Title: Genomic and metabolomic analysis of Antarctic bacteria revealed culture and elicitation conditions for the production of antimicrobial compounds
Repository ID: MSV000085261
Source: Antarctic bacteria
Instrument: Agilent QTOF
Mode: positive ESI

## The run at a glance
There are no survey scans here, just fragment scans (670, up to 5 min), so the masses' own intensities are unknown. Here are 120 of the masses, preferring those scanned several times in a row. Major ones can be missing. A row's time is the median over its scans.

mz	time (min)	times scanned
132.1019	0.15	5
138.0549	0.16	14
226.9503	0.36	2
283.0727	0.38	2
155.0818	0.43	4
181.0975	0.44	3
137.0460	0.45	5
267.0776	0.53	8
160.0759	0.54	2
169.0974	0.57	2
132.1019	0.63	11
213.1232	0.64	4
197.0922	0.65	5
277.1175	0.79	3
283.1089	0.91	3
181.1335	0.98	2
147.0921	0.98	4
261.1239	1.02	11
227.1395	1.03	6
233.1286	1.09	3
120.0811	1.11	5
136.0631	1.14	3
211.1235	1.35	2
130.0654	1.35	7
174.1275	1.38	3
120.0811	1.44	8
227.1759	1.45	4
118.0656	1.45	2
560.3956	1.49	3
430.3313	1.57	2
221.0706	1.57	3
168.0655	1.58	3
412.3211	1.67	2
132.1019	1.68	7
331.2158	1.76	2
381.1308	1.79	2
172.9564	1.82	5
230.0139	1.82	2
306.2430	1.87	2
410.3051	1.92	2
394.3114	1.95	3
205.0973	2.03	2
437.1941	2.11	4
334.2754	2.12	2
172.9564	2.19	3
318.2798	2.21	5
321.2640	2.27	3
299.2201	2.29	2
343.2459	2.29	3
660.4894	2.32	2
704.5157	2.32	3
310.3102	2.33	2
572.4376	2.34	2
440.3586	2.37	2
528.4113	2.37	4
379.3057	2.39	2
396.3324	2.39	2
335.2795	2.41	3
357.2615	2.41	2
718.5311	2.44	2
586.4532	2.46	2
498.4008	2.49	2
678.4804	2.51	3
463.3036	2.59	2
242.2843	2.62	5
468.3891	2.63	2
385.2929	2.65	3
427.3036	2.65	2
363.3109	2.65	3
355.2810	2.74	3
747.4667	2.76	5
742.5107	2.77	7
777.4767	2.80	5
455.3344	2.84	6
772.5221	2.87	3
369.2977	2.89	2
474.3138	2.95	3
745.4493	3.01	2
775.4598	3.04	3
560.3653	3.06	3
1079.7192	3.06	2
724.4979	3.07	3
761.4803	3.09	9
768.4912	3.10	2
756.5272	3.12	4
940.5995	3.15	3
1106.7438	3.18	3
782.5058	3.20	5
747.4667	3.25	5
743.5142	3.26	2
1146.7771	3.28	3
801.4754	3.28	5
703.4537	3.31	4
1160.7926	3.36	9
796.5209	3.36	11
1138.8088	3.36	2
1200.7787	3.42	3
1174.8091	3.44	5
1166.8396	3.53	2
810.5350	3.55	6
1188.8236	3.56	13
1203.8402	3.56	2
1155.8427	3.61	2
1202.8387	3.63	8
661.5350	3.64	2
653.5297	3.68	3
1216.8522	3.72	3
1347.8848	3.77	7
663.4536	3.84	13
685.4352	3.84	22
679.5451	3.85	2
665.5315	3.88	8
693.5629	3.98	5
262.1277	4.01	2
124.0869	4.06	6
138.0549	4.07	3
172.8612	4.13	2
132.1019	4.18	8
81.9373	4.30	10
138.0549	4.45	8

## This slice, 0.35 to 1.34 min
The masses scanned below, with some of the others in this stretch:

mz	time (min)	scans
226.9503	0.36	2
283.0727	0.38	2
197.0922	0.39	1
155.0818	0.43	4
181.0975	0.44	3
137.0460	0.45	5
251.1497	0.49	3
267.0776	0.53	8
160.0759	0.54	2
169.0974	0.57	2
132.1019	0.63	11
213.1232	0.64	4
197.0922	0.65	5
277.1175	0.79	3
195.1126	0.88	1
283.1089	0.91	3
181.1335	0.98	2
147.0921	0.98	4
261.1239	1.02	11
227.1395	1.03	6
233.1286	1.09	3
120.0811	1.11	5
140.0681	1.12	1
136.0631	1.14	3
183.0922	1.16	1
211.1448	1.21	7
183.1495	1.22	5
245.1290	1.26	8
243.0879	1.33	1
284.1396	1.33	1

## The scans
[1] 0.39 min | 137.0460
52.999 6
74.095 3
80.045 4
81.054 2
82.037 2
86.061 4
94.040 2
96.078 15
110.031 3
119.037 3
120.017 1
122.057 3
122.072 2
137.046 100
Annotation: The ion is C5H5N4O+. This scan alone may not settle the call.

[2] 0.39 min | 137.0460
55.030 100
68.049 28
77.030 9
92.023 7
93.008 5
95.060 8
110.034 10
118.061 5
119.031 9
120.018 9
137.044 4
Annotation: [M+H]+ of C5H4N4O; best candidate, uncertain: Allopurinol, Oc1ncnc2n[nH]cc12. (p = 0.53).
Ranked candidates for C5H4N4O [M+H]+: 0.53 Allopurinol, Oc1ncnc2n[nH]cc12 | 0.09 Hypoxanthine, Oc1ncnc2nc[nH]c12 | 0.07 8H-purin-2-ol, Oc1ncc2c(n1)=NCN=2 | 0.31 none of these
Annotated peaks: 55.030 C2H3N2+ loss of C3H2N2O | 92.023 C4H2N3+ loss of CH3NO | 93.008 C4HN2O+ loss of CH4N2 | 110.034 C4H4N3O+ loss of HCN | 137.044 C5H5N4O+ (precursor)

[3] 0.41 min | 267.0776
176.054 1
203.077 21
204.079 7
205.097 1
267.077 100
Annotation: Best ion formula, uncertain: C10H16N2NaO3S+. This scan alone may not settle the call. (p = 0.68).
Ranked candidates for C10H16N2O3S [M+Na]+: 0.26 Cyclo(L-Pro-OMet), C[S+]([O-])CCC1NC(=O)C2CCCN2C1=O | 0.74 none of these
Annotated peaks: 176.054 C10H10NS+ | 203.077 C9H12N2NaO2+ loss of CH4OS | 267.077 C10H16N2NaO3S+ (precursor)

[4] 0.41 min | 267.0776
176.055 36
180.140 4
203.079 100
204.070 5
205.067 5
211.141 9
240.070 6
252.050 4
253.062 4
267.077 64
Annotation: Best ion formula, uncertain: C10H16N2NaO3S+. This scan alone may not settle the call. (p = 0.68).
Ranked candidates for C10H16N2O3S [M+Na]+: 0.26 Cyclo(L-Pro-OMet), C[S+]([O-])CCC1NC(=O)C2CCCN2C1=O | 0.74 none of these
Annotated peaks: 203.079 C9H12N2NaO2+ loss of CH4OS | 204.070 C8H14NO3S+ loss of C2H2NNa | 267.077 C10H16N2NaO3S+ (precursor)

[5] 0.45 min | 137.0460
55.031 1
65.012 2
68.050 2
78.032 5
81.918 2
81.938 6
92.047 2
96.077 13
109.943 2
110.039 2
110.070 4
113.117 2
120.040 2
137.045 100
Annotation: The ion is C5H5N4O+. This scan alone may not settle the call.

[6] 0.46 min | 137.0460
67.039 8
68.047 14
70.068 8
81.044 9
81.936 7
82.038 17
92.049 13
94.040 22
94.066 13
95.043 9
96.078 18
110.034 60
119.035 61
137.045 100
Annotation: Ion C5H5N4O+, likely [M+H]+ of C5H4N4O; structure open. (p = 0.90).
Ranked candidates for C5H4N4O [M+H]+: 0.13 Allopurinol, Oc1ncnc2n[nH]cc12 | 0.12 Hypoxanthine, Oc1ncnc2nc[nH]c12 | 0.05 9-hydroxypurine, On1cnc2cncnc21 | 0.70 none of these
Annotated peaks: 81.044 C4H5N2+ loss of CN2O | 82.038 C3H4N3+ loss of C2HNO | 94.040 C4H4N3+ loss of HNCO | 110.034 C4H4N3O+ loss of HCN | 119.035 C5H3N4+ loss of H2O | 137.045 C5H5N4O+ (precursor)

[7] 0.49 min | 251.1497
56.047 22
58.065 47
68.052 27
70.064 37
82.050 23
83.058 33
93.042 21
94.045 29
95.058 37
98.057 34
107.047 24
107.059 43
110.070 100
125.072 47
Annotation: Best ion formula, uncertain: C12H19N4O2+.

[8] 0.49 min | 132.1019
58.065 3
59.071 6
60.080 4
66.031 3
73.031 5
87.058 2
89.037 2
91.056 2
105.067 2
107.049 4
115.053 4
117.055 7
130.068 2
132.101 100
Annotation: The ion is C6H14NO2+. This scan alone may not settle the call.

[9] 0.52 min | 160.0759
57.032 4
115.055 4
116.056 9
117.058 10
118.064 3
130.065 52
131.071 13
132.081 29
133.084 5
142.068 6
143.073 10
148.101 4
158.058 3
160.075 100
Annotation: [M+H]+ of C10H9NO; best candidate, uncertain: quinolin-4-ylmethanol, OCc1ccnc2ccccc12. (p = 0.59). Class: Quinolines and derivatives.
Ranked candidates for C10H9NO [M+H]+: 0.59 quinolin-4-ylmethanol, OCc1ccnc2ccccc12 | 0.41 none of these
Annotated peaks: 57.032 C3H5O+ | 115.055 C9H7+ loss of CH3NO | 130.065 C9H8N+ loss of CH2O | 132.081 C9H10N+ loss of CO | 160.075 C10H10NO+ (precursor)

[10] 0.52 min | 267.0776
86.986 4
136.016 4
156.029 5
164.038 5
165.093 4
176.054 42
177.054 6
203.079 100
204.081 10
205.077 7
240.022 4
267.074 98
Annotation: Best ion formula, uncertain: C10H16N2NaO3S+. (p = 0.70).
Ranked candidates for C10H16N2O3S [M+Na]+: 0.41 Cyclo(L-Pro-OMet), C[S+]([O-])CCC1NC(=O)C2CCCN2C1=O | 0.59 none of these
Annotated peaks: 164.038 C5H10NO3S+ | 176.054 C10H10NS+ | 203.079 C9H12N2NaO2+ loss of CH4OS | 205.077 C9H14N2NaS+ loss of CH2O3 | 267.074 C10H16N2NaO3S+ (precursor)

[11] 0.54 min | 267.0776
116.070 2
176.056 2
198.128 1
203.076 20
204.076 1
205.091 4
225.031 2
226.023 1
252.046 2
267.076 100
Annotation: Best ion formula, uncertain: C10H16N2NaO3S+. This scan alone may not settle the call.

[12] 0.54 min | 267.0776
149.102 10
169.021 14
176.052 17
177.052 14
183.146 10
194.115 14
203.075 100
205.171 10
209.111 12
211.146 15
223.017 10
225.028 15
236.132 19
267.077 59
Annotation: Best ion formula, uncertain: C10H16N2NaO3S+. This scan alone may not settle the call. (p = 0.69).
Ranked candidates for C10H16N2O3S [M+Na]+: 0.26 Cyclo(L-Pro-OMet), C[S+]([O-])CCC1NC(=O)C2CCCN2C1=O | 0.74 none of these
Annotated peaks: 177.052 C8H10NaO3+ loss of C2H6N2S | 203.075 C9H15O3S+ loss of CHN2Na | 225.028 C7H10N2NaO3S+ loss of C3H6 | 267.077 C10H16N2NaO3S+ (precursor)

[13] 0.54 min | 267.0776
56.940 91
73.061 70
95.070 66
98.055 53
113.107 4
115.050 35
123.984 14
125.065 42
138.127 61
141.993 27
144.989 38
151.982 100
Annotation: Best ion formula, uncertain: C10H16N2NaO3S+. This scan alone may not settle the call. Some main peaks are unassigned, so the spectrum may be mixed.

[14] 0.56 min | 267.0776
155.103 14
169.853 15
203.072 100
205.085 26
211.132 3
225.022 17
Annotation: Best ion formula, uncertain: C10H16N2NaO3S+. This scan alone may not settle the call.

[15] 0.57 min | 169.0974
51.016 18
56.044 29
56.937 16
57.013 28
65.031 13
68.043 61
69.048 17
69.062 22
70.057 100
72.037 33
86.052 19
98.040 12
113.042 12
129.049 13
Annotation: Best ion formula, uncertain: C8H13N2O2+. This scan alone may not settle the call. Some main peaks are unassigned, so the spectrum may be mixed.

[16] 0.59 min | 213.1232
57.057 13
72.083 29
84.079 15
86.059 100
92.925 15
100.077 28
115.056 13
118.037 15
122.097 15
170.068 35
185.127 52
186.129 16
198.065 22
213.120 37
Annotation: Best ion formula, uncertain: C10H17N2O3+. (p = 0.59).
Ranked candidates for C10H16N2O3 [M+H]+: 0.14 staphyloamide B, CC(C)C1NC(=O)C2(O)CCCN2C1=O | 0.04 CC(C)C1NC(=O)C2CC(O)CN2C1=O | 0.82 none of these
Annotated peaks: 84.079 C5H10N+ | 86.059 C4H8NO+ | 100.077 C5H10NO+ | 122.097 C8H12N+ loss of C2H5NO3 | 185.127 C9H17N2O2+ loss of CO | 213.120 C10H17N2O3+ (precursor)

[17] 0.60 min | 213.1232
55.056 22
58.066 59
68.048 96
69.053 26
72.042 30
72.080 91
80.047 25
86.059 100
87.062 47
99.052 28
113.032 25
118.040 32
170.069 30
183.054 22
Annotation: Ion C10H17N2O3+, likely [M+H]+ of C10H16N2O3; structure open.

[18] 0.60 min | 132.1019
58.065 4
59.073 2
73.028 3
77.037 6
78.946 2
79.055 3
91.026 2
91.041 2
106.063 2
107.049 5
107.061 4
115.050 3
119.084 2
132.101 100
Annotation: Best ion formula, uncertain: C6H14NO2+.

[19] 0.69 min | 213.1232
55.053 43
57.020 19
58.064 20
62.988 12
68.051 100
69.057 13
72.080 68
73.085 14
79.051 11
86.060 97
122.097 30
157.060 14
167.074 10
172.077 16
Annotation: Ion C10H17N2O3+, likely [M+H]+ of C10H16N2O3; structure open. (p = 0.93).
Ranked candidates for C10H16N2O3 [M+H]+: 0.49 CC(C)C1NC(=O)C2CC(O)CN2C1=O | 0.10 CC(C)C1NC(=O)C2C(O)CCN2C1=O | 0.41 none of these
Annotated peaks: 55.053 C4H7+ | 58.064 C3H8N+ | 72.080 C4H10N+ | 86.060 C4H8NO+ | 122.097 C8H12N+ loss of C2H5NO3 | 157.060 C6H9N2O3+ loss of C4H8

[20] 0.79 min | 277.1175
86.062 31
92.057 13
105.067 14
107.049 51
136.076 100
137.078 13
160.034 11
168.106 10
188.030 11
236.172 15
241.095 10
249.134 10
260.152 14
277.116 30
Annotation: Ion C14H17N2O4+, likely [M+H]+ of C14H16N2O4; structure open. (p = 0.90).
Ranked candidates for C14H16N2O4 [M+H]+: 0.21 cyclo(3-Hydroxy-Pro-Tyr), O=C1NC(Cc2ccc(O)cc2)C(=O)N2CC(O)CC12 | 0.79 none of these
Annotated peaks: 107.049 C7H7O+ | 136.076 C8H10NO+ | 241.095 C14H13N2O2+ loss of 2 H2O | 277.116 C14H17N2O4+ (precursor)

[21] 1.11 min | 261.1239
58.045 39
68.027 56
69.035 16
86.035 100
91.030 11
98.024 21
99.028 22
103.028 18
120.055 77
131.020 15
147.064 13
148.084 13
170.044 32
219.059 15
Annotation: Ion C14H17N2O3+, likely [M+H]+ of C14H16N2O3; structure open. This scan alone may not settle the call. (p = 0.77).
Ranked candidates for C14H16N2O3 [M+H]+: 0.46 cyclo(tyrosyl-prolyl), O=C1NC(Cc2ccc(O)cc2)C(=O)N2CCCC12 | 0.54 none of these
Annotated peaks: 69.035 C4H5O+ | 91.030 C5H3N2+ | 98.024 C4H4NO2+

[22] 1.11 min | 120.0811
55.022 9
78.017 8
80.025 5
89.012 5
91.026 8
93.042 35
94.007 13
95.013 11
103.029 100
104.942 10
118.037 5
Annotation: Best ion formula, uncertain: C8H10N+. This scan alone may not settle the call.

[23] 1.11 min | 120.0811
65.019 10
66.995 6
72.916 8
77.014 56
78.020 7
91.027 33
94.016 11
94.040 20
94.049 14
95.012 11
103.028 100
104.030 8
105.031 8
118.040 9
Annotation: Best ion formula, uncertain: C8H10N+. Some main peaks are unassigned, so the spectrum may be mixed.

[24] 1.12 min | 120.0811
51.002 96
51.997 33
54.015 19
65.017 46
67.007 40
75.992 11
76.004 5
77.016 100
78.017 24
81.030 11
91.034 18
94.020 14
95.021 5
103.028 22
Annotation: Best ion formula, uncertain: C8H10N+. This scan alone may not settle the call. Some main peaks are unassigned, so the spectrum may be mixed.

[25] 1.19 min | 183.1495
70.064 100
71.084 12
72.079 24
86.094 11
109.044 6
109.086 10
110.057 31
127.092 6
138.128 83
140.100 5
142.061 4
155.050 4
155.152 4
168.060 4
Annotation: Ion C10H19N2O+, likely [M+H]+ of C10H18N2O; structure open. (p = 0.89). Class: Carboxylic acids and derivatives. This scan alone may not settle the call.
Annotated peaks: 70.064 C4H8N+ | 71.084 C5H11+ | 72.079 C4H10N+ | 138.128 C9H16N+ loss of CH3NO

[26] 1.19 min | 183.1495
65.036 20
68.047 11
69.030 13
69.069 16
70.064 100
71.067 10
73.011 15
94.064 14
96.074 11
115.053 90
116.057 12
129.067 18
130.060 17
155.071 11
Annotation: The ion is C10H19N2O+. This scan alone may not settle the call. Some main peaks are unassigned, so the spectrum may be mixed.

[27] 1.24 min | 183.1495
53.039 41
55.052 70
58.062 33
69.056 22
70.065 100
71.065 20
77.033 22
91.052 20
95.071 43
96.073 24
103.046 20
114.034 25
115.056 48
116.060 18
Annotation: The ion is C10H19N2O+. This scan alone may not settle the call. Some main peaks are unassigned, so the spectrum may be mixed.

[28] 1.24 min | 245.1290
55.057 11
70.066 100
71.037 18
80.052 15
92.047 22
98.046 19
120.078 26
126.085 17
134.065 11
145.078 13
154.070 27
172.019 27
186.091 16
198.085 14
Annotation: Tentatively cyclo(L-Phe-D-Pro), O=C1NC(Cc2ccccc2)C(=O)N2CCCC12 or a related isomer (C14H16N2O2, [M+H]+). Some main peaks are unassigned, so the spectrum may be mixed.

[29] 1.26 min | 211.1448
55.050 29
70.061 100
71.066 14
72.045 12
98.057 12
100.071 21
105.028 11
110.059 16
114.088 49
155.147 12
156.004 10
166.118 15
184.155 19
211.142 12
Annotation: Best ion formula, uncertain: C11H19N2O2+. Some main peaks are unassigned, so the spectrum may be mixed.

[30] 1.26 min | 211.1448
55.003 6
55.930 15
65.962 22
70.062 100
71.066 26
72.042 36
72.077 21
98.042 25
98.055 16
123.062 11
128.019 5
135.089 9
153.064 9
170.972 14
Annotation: Best ion formula, uncertain: C11H19N2O2+. Some main peaks are unassigned, so the spectrum may be mixed.

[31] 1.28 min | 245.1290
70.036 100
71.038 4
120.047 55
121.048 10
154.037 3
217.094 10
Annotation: Best ion formula, uncertain: C14H17N2O2+. This scan alone may not settle the call.

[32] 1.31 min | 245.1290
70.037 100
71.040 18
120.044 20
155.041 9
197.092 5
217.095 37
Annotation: The ion is C14H17N2O2+. This scan alone may not settle the call.

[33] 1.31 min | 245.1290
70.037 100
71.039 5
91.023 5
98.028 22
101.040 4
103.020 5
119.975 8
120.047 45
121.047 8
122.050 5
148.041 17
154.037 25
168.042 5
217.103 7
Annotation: Best ion formula, uncertain: C14H17N2O2+. This scan alone may not settle the call. Some main peaks are unassigned, so the spectrum may be mixed.

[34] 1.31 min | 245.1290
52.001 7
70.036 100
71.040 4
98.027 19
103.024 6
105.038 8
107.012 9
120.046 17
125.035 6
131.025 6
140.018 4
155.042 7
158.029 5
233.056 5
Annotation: Best ion formula, uncertain: C14H17N2O2+. This scan alone may not settle the call. Some main peaks are unassigned, so the spectrum may be mixed.

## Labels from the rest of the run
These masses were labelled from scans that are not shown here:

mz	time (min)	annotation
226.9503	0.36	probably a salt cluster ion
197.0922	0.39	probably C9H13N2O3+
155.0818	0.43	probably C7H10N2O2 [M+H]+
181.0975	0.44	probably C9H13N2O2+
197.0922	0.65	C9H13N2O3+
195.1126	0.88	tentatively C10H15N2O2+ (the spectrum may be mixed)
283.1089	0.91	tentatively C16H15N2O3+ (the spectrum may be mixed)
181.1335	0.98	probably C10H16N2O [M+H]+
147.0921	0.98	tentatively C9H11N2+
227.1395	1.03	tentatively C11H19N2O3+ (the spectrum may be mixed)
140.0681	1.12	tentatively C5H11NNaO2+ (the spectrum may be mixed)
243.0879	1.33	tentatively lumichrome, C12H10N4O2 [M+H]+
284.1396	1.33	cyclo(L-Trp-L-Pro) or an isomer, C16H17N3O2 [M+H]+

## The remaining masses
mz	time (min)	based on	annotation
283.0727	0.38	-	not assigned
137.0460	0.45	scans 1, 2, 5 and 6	tentatively Allopurinol, C5H4N4O [M+H]+
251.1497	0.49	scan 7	tentatively C12H19N4O2+
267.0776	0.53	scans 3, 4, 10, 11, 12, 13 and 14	tentatively C10H16N2NaO3S+
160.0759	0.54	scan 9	tentatively quinolin-4-ylmethanol, C10H9NO [M+H]+
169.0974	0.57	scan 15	tentatively C8H13N2O2+ (the spectrum may be mixed)
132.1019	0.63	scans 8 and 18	probably C6H14NO2+
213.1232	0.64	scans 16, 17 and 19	probably C10H16N2O3 [M+H]+
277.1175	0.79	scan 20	probably C14H16N2O4 [M+H]+
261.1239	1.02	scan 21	probably C14H16N2O3 [M+H]+
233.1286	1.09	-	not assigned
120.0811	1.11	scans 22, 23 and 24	tentatively C8H10N+
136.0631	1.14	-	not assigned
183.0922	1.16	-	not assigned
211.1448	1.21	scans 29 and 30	tentatively C11H19N2O2+ (the spectrum may be mixed)
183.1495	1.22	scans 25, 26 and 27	probably C10H18N2O [M+H]+
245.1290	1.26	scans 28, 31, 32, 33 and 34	tentatively cyclo(L-Phe-D-Pro) or an isomer, C14H16N2O2 [M+H]+ (the spectrum may be mixed)